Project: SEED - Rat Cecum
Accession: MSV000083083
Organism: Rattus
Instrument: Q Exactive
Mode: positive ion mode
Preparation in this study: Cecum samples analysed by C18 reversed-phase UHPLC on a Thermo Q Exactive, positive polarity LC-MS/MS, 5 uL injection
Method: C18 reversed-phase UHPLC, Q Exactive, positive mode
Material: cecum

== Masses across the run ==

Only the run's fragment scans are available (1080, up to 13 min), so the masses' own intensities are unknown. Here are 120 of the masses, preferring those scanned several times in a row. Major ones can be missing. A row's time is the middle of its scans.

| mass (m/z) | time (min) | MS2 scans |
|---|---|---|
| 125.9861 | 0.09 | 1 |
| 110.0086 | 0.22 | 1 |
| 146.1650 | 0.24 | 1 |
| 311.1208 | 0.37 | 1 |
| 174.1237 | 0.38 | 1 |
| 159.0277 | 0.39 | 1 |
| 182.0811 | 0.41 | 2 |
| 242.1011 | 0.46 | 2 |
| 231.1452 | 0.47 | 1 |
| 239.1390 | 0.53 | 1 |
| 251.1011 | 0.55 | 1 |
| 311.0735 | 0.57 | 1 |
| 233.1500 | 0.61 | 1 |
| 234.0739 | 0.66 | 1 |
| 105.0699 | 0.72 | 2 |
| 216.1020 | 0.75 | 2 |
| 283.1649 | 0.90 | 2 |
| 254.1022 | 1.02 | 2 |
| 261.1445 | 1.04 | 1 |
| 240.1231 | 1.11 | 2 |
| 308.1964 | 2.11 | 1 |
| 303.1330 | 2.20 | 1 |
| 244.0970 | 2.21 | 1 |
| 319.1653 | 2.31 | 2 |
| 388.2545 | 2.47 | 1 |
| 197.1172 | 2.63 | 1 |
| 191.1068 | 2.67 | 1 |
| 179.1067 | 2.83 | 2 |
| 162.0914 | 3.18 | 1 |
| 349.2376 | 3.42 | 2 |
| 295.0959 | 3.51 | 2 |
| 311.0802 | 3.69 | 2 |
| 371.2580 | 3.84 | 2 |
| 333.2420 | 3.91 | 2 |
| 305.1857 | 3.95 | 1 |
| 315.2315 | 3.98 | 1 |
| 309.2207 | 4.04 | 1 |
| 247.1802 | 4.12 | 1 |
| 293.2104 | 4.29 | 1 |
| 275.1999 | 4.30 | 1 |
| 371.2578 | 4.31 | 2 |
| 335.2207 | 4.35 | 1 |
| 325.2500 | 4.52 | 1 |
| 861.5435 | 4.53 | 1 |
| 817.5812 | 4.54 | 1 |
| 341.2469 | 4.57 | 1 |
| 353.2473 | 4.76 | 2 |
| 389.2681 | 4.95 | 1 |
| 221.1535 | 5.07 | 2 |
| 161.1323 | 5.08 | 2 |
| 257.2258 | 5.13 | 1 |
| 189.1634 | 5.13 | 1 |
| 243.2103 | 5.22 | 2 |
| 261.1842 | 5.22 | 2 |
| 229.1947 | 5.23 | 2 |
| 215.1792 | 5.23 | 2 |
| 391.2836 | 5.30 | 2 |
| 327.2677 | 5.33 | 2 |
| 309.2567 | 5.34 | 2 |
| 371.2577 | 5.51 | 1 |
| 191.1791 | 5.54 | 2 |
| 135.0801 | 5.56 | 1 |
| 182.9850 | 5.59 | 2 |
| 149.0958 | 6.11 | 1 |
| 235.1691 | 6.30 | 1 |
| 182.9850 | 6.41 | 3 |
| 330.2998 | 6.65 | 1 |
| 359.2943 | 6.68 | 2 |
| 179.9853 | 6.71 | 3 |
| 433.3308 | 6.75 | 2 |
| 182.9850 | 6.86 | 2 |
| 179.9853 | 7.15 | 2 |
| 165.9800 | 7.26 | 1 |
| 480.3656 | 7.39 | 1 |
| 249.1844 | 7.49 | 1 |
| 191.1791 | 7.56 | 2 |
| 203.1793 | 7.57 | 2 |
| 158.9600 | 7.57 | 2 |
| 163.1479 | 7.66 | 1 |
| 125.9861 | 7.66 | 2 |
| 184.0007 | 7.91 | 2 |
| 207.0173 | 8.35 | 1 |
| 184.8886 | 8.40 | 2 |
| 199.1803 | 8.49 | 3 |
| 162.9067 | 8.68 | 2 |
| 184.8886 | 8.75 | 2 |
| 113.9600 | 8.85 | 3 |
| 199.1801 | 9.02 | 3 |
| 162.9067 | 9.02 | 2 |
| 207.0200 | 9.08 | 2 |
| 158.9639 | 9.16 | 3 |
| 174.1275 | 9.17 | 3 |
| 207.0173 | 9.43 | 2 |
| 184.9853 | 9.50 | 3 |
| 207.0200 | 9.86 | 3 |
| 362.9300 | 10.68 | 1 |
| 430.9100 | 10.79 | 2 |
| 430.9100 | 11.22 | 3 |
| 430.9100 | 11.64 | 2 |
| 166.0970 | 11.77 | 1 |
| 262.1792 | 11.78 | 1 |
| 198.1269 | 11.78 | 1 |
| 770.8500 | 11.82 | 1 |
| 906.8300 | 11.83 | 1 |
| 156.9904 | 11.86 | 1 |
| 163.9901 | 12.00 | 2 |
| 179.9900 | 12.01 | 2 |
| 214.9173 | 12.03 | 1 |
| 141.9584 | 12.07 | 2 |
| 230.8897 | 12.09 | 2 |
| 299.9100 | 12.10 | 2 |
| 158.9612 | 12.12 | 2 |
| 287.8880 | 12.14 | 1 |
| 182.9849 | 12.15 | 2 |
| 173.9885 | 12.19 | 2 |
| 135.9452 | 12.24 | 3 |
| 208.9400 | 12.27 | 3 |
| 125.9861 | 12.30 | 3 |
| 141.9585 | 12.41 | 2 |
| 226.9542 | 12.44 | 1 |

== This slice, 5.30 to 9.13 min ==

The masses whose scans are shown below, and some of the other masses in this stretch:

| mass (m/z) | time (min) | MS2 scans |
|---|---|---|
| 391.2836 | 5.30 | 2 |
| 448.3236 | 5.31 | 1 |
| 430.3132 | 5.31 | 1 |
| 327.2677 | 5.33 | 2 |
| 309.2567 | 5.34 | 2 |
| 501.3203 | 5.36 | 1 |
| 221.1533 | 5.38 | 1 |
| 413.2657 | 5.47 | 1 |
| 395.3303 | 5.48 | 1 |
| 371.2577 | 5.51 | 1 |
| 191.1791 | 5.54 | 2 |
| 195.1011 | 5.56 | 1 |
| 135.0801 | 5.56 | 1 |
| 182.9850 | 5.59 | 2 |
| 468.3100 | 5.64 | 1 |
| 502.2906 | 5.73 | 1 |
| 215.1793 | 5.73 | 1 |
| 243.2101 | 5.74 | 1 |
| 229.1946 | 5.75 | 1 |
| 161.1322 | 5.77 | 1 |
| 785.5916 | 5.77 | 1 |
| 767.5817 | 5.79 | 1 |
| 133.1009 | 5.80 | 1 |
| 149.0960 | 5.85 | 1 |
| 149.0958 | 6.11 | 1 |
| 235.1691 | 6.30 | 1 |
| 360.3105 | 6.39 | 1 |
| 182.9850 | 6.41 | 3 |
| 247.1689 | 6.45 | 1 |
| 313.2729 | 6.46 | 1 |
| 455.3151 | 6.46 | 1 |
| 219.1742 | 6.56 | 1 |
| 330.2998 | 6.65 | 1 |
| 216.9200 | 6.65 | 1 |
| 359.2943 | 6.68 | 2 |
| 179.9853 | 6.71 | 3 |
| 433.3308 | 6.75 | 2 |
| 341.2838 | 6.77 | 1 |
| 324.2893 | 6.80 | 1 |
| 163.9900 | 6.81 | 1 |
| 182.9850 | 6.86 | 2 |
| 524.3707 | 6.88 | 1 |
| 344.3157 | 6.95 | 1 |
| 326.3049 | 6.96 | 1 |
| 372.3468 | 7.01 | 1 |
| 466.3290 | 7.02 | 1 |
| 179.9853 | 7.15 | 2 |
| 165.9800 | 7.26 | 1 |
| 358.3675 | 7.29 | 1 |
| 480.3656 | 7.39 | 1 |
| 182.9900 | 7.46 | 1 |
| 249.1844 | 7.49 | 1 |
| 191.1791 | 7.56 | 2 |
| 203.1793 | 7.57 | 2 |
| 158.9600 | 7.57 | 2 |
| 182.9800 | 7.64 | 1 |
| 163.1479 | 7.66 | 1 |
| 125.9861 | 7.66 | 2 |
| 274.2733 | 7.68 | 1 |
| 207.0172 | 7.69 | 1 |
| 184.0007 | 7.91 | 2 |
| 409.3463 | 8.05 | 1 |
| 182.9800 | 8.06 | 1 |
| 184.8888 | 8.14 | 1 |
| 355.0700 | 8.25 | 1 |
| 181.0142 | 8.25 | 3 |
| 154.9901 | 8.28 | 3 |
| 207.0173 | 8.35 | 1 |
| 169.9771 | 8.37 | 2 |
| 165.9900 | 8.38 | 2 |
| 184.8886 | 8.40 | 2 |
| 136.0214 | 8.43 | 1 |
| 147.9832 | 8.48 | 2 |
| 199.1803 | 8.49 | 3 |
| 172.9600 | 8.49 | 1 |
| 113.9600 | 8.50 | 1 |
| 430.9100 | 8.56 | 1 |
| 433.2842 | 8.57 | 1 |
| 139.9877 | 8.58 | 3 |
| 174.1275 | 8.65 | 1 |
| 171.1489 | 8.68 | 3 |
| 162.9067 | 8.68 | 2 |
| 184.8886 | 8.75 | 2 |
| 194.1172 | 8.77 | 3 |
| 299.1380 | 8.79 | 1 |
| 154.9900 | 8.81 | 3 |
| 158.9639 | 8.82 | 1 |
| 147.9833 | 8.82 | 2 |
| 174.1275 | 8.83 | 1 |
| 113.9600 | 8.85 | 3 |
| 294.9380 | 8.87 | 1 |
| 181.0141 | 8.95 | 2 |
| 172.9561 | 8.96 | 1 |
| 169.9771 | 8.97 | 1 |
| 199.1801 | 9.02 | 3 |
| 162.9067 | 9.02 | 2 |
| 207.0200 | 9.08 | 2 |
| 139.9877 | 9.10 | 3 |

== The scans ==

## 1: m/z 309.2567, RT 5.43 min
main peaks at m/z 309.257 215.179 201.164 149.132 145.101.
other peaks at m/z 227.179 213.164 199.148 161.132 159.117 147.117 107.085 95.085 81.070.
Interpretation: The ion is C23H33+. Possibly formed in the source.
Peaks:
81.070 C6H9+
95.085 C7H11+
107.085 C8H11+
145.101 C11H13+
147.117 C11H15+
149.132 C11H17+
159.117 C12H15+
161.132 C12H17+
199.148 C15H19+
201.164 C15H21+
213.164 C16H21+ (C7H12 lost)
215.179 C16H23+ (C7H10 lost)
227.179 C17H23+ (C6H10 lost)
309.257 precursor

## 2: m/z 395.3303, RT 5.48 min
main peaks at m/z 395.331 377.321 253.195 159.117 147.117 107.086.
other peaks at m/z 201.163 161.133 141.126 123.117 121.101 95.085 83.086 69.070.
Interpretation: The ion is C28H43O+.
Peaks:
69.070 C5H9+
83.086 C6H11+
95.085 C7H11+
107.086 C8H11+
121.101 C9H13+
123.117 C9H15+
147.117 C11H15+
159.117 C12H15+
161.133 C12H17+
201.163 C15H21+
253.195 C19H25+
377.321 C28H41+ (H2O lost)
395.331 precursor

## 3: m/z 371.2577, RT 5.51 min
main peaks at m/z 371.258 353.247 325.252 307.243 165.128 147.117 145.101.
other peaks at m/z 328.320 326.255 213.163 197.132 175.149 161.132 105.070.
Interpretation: The ion is C24H35O3+.
Peaks:
105.070 C8H9+
145.101 C11H13+
147.117 C11H15+
161.132 C12H17+
165.128 C11H17O+
197.132 C15H17+
213.163 C16H21+
307.243 C23H31+ (CH2O2 + H2O lost)
325.252 C23H33O+ (CH2O2 lost)
353.247 C24H33O2+ (H2O lost)
371.258 precursor

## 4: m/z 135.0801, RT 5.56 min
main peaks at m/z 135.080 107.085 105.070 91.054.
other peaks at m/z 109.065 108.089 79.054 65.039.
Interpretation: The ion is C9H11O+. Class: Benzene and substituted derivatives.
Peaks:
79.054 C6H7+ (C3H4O lost)
91.054 C7H7+ (C2H4O lost)
105.070 C8H9+ (CH2O lost)
107.085 C8H11+ (CO lost)
135.080 precursor

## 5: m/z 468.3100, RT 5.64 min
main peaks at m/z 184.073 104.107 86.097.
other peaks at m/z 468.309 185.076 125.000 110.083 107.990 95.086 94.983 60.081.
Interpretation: Lipid: LPC 14:0 (C22H46NO7P, [M+H]+).
Peaks:
86.097 C5H12N+
104.107 C5H14NO+
125.000 C2H6O4P+
184.073 C5H15NO4P+
468.309 precursor

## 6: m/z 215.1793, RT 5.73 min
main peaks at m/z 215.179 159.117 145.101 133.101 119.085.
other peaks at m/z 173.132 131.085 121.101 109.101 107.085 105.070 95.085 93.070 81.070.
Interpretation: The ion is C16H23+.
Peaks:
81.070 C6H9+
93.070 C7H9+
95.085 C7H11+
105.070 C8H9+
107.085 C8H11+
109.101 C8H13+
119.085 C9H11+ (C7H12 lost)
121.101 C9H13+ (C7H10 lost)
131.085 C10H11+ (C6H12 lost)
133.101 C10H13+ (C6H10 lost)
145.101 C11H13+ (C5H10 lost)
159.117 C12H15+ (C4H8 lost)
173.132 C13H17+ (C3H6 lost)
215.179 precursor

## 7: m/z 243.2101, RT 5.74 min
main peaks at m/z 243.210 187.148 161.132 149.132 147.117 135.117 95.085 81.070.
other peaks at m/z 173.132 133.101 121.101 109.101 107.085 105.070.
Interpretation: The ion is C18H27+.
Peaks:
81.070 C6H9+
95.085 C7H11+
105.070 C8H9+
107.085 C8H11+
109.101 C8H13+
121.101 C9H13+
133.101 C10H13+
135.117 C10H15+
147.117 C11H15+ (C7H12 lost)
149.132 C11H17+ (C7H10 lost)
161.132 C12H17+ (C6H10 lost)
173.132 C13H17+ (C5H10 lost)
187.148 C14H19+ (C4H8 lost)
243.210 precursor

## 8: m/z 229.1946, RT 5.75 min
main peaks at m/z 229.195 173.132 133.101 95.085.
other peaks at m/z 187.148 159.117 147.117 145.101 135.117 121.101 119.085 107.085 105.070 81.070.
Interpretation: The ion is C17H25+.
Peaks:
81.070 C6H9+
95.085 C7H11+
105.070 C8H9+
107.085 C8H11+
119.085 C9H11+
121.101 C9H13+
133.101 C10H13+ (C7H12 lost)
135.117 C10H15+ (C7H10 lost)
145.101 C11H13+ (C6H12 lost)
147.117 C11H15+ (C6H10 lost)
159.117 C12H15+ (C5H10 lost)
173.132 C13H17+ (C4H8 lost)
187.148 C14H19+ (C3H6 lost)
229.195 precursor

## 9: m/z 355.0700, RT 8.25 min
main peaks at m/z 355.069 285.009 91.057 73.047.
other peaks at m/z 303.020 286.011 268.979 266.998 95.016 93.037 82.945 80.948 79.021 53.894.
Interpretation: Reads as siloxane background ion.

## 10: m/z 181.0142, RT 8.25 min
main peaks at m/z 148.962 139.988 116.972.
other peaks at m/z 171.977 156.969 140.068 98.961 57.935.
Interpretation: Reads as inorganic or metal-containing ion.

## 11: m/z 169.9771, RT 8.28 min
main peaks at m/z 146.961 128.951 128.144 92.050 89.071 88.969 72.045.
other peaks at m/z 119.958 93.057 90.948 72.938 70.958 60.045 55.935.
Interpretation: Reads as inorganic or metal-containing ion.

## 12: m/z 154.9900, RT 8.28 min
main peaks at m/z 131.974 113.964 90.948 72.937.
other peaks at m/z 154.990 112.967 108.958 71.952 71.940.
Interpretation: Reads as inorganic or metal-containing ion.

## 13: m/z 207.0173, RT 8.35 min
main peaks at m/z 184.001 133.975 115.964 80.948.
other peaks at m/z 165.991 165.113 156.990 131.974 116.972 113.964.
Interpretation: Reads as inorganic or metal-containing ion. A better scan would help confirm this.

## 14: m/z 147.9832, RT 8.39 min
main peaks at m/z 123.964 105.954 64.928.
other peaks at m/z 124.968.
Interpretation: Reads as inorganic or metal-containing ion.

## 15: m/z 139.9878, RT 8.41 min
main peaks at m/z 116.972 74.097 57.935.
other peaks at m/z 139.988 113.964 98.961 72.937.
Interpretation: Reads as inorganic or metal-containing ion. A better scan would help confirm this.

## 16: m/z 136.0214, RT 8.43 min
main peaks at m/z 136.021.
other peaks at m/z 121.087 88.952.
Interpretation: Tentative composition C7H6NS+. A better scan would help confirm this.

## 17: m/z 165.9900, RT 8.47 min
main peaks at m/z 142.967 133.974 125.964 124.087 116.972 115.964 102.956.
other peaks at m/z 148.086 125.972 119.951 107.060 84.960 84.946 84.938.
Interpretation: Reads as inorganic or metal-containing ion.

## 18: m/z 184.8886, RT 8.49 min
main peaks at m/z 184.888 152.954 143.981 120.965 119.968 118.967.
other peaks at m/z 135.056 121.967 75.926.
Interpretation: Reads as inorganic or metal-containing ion.

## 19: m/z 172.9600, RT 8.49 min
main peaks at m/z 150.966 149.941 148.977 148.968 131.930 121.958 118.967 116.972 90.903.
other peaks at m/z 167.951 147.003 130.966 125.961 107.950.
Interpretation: Reads as inorganic or metal-containing ion.

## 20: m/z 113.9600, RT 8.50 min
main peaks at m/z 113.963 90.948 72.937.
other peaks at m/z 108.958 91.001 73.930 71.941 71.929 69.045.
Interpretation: Reads as inorganic or metal-containing ion.

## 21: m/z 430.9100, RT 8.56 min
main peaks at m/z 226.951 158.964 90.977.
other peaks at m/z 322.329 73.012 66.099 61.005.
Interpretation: Reads as salt cluster ion.

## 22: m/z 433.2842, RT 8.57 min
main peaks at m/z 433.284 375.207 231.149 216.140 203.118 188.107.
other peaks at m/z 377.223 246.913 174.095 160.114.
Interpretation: The ion is C28H37N2O2+. Class: Quinolines and derivatives.
Peaks:
188.107 C12H14NO+
203.118 C12H15N2O+
231.149 C14H19N2O+
375.207 C24H27N2O2+ (C4H10 lost)
377.223 C24H29N2O2+ (C4H8 lost)
433.284 precursor

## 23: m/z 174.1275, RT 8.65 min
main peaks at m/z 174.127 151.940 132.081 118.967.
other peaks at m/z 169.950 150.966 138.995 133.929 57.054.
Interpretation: Tentative composition C12H16N+. A better scan would help confirm this.

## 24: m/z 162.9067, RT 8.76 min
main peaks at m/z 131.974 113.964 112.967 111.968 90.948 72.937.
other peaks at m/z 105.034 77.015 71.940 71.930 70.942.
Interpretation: Reads as inorganic or metal-containing ion.

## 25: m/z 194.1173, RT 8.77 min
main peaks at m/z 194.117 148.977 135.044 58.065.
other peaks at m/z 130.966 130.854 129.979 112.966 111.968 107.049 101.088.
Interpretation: Likely formula C11H16NO2 ([M]+, ion C11H16NO2+).
Structure candidates for C11H16NO2 [M]+, most likely first:
(4-carboxyphenyl)methyl-trimethylazanium, C[N+](C)(C)Cc1ccc(C(=O)O)cc1 53%
none of these 47%
Peaks:
58.065 C3H8N+
135.044 C8H7O2+ (C3H9N lost)
194.117 precursor

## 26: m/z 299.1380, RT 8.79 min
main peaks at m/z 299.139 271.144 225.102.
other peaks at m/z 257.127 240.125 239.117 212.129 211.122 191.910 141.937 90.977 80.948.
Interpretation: Likely formula C17H18N2O3 ([M+H]+, ion C17H19N2O3+). A better scan would help confirm this.
Structure candidates for C17H18N2O3 [M+H]+, most likely first:
COC(=O)C1CCC2CCC(c3ccc(C#N)cc3)C(=O)N21 5%
methyl 1-(8-formylquinolin-6-yl)piperidine-2-carboxylate, COC(=O)C1CCCCN1c1cc(C=O)c2ncccc2c1 3%
COC(=O)Cc1ccc(-n2nc(C)c3c2CCCC3=O)cc1 3%
none of these 89%
Peaks:
225.102 C14H13N2O+ (C3H6O2 lost)
239.117 C15H15N2O+ (C2H4O2 lost)
240.125 C15H16N2O+•
257.127 C15H17N2O2+ (C2H2O lost)
271.144 C16H19N2O2+ (CO lost)
299.139 precursor

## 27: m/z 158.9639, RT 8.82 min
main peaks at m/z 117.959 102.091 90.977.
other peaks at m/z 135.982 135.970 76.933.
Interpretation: Reads as salt cluster ion.

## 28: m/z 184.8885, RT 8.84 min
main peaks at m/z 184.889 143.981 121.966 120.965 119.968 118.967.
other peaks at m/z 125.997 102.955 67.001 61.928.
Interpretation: Reads as inorganic or metal-containing ion.

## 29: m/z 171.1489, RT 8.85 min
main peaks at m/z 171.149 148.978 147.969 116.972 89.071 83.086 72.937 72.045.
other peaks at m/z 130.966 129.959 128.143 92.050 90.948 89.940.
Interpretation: [M+H]+ of C9H18N2O; best candidate, uncertain: 3-Cyclohexyl-1,1-dimethylurea, CN(C)C(=O)NC1CCCCC1.
Structure candidates for C9H18N2O [M+H]+, most likely first:
3-Cyclohexyl-1,1-dimethylurea, CN(C)C(=O)NC1CCCCC1 59%
none of these 41%
Peaks:
72.045 C3H6NO+ (C6H13N lost)
83.086 C6H11+ (C3H8N2O lost)
89.071 C3H9N2O+ (C6H10 lost)
92.050 C6H6N+
128.143 C8H18N+ (HNCO lost)
171.149 precursor

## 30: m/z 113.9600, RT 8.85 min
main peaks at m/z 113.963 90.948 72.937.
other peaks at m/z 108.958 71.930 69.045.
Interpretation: Reads as inorganic or metal-containing ion.

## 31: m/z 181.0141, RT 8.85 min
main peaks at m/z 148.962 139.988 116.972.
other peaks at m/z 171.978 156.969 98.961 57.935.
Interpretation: Reads as inorganic or metal-containing ion.

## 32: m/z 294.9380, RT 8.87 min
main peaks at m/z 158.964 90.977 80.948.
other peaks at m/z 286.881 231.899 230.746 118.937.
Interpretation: Reads as salt cluster ion.

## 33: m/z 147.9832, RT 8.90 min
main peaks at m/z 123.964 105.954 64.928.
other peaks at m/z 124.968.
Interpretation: Reads as inorganic or metal-containing ion.

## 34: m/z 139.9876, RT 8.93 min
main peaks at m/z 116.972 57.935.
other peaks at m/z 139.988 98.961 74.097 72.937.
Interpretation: Reads as inorganic or metal-containing ion. A better scan would help confirm this.

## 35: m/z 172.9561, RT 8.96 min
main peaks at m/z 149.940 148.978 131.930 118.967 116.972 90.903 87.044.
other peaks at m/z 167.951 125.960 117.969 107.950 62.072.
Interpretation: Reads as inorganic or metal-containing ion.

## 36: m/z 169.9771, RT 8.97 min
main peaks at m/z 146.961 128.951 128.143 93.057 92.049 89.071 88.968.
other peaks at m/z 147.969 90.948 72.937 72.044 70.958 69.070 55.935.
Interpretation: Reads as inorganic or metal-containing ion.

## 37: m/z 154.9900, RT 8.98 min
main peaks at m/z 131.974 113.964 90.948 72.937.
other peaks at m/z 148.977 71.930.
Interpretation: Reads as inorganic or metal-containing ion.

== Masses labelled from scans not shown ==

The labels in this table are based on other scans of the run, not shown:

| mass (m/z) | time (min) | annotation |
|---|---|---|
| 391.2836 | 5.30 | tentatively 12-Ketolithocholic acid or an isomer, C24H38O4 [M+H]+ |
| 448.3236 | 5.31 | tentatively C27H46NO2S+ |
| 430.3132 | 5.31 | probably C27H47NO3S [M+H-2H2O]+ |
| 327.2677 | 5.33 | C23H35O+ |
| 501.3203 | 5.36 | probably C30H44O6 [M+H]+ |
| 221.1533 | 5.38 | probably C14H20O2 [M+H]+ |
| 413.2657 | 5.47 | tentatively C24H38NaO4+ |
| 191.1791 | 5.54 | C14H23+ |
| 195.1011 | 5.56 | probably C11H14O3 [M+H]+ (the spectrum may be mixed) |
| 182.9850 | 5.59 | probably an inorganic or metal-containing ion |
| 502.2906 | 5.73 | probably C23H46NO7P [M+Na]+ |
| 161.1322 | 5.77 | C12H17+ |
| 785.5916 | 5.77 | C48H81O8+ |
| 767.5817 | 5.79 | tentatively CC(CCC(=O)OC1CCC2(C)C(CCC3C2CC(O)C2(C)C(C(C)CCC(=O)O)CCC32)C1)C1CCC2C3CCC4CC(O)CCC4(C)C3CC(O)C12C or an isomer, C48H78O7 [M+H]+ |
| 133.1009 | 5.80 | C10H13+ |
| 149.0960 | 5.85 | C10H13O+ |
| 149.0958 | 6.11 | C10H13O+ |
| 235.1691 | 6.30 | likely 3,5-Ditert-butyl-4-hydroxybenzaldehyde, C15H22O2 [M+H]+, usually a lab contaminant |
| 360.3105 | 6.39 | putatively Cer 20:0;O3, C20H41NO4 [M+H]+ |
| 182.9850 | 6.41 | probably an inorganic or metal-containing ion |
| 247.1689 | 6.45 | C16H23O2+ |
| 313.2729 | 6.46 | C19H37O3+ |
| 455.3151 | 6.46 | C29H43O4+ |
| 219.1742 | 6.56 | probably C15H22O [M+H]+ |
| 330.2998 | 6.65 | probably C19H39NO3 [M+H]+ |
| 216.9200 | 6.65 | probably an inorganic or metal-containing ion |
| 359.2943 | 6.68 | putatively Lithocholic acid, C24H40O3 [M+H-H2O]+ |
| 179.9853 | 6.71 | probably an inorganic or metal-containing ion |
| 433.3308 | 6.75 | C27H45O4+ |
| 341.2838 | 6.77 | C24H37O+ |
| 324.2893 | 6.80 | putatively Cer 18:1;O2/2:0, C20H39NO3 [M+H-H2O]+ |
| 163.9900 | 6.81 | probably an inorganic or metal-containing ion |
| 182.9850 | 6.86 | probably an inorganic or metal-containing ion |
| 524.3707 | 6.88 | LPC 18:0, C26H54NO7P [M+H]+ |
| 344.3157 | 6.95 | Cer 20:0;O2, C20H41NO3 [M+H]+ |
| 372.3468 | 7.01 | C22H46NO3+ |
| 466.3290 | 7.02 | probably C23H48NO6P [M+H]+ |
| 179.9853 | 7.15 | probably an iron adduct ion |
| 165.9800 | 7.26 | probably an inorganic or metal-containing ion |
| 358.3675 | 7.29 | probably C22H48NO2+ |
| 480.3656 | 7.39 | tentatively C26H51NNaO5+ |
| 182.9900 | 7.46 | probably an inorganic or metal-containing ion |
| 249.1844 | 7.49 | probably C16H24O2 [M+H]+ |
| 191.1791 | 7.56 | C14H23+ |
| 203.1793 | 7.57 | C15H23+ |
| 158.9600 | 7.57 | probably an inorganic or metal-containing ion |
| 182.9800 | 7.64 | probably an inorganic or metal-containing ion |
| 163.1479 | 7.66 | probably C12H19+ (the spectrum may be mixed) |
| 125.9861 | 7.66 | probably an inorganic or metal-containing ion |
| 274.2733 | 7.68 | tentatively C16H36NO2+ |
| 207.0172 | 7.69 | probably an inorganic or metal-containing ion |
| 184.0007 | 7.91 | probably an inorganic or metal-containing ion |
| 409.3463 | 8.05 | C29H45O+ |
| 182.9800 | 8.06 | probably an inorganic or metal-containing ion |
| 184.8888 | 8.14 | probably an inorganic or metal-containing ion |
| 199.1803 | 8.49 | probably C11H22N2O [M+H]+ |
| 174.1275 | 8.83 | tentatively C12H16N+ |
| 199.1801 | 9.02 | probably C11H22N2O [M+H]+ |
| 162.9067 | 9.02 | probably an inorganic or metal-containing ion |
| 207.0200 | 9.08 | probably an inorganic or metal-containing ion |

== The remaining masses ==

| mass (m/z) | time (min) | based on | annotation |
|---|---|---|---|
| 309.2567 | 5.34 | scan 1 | probably C23H33+ |
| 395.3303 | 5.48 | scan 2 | C28H43O+ |
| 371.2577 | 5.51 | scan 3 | C24H35O3+ |
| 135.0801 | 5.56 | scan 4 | C9H11O+ |
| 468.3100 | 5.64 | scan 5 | LPC 14:0, C22H46NO7P [M+H]+ |
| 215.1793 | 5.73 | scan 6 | C16H23+ |
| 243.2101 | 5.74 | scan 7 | C18H27+ |
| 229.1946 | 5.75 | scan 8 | C17H25+ |
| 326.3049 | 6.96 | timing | probably [M+H-H2O]+ of the molecule that gives 344.3157 (Cer 20:0;O2) |
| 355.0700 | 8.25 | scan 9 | probably a siloxane background ion |
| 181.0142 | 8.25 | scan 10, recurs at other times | probably an inorganic or metal-containing ion (perhaps background, or a peak's tail) |
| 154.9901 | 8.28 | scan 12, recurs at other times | probably an inorganic or metal-containing ion (perhaps background, or a peak's tail) |
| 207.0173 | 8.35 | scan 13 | probably an inorganic or metal-containing ion |
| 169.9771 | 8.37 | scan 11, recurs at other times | probably an inorganic or metal-containing ion (perhaps background, or a peak's tail) |
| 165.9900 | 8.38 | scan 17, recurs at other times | probably an inorganic or metal-containing ion (perhaps background, or a peak's tail) |
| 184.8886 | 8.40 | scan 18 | probably an inorganic or metal-containing ion |
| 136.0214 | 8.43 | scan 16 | tentatively C7H6NS+ |
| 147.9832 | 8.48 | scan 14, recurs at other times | probably an inorganic or metal-containing ion (perhaps background, or a peak's tail) |
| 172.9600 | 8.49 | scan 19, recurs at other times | probably an inorganic or metal-containing ion (perhaps background, or a peak's tail) |
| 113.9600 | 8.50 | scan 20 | probably an inorganic or metal-containing ion |
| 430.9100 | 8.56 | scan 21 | probably a salt cluster ion |
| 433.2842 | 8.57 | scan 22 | C28H37N2O2+ |
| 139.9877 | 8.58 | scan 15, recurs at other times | probably an inorganic or metal-containing ion (perhaps background, or a peak's tail) |
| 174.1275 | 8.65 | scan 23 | tentatively C12H16N+ |
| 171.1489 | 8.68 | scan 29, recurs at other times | tentatively 3-Cyclohexyl-1,1-dimethylurea, C9H18N2O [M+H]+ (perhaps background, or a peak's tail) |
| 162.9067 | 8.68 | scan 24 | probably an inorganic or metal-containing ion |
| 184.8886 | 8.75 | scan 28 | probably an inorganic or metal-containing ion |
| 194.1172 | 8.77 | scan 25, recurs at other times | probably C11H16NO2 [M]+ (perhaps background, or a peak's tail) |
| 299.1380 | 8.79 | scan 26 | probably C17H18N2O3 [M+H]+ |
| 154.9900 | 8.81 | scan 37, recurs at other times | probably an inorganic or metal-containing ion (perhaps background, or a peak's tail) |
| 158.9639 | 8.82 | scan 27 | probably a salt cluster ion |
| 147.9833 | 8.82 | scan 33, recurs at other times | probably an inorganic or metal-containing ion (perhaps background, or a peak's tail) |
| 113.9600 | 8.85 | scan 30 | probably an inorganic or metal-containing ion |
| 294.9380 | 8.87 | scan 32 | probably a salt cluster ion |
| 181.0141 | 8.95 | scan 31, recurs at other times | probably an inorganic or metal-containing ion (perhaps background, or a peak's tail) |
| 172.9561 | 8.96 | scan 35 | probably an inorganic or metal-containing ion |
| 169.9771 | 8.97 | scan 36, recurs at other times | probably an inorganic or metal-containing ion (perhaps background, or a peak's tail) |
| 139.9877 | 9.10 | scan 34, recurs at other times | probably an inorganic or metal-containing ion (perhaps background, or a peak's tail) |

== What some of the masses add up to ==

- At 6.95 min, 2 masses probably come from one molecule, Cer 20:0;O2 (C20H41NO3): 344.3157 [M+H]+ and 326.3049 [M+H-H2O]+.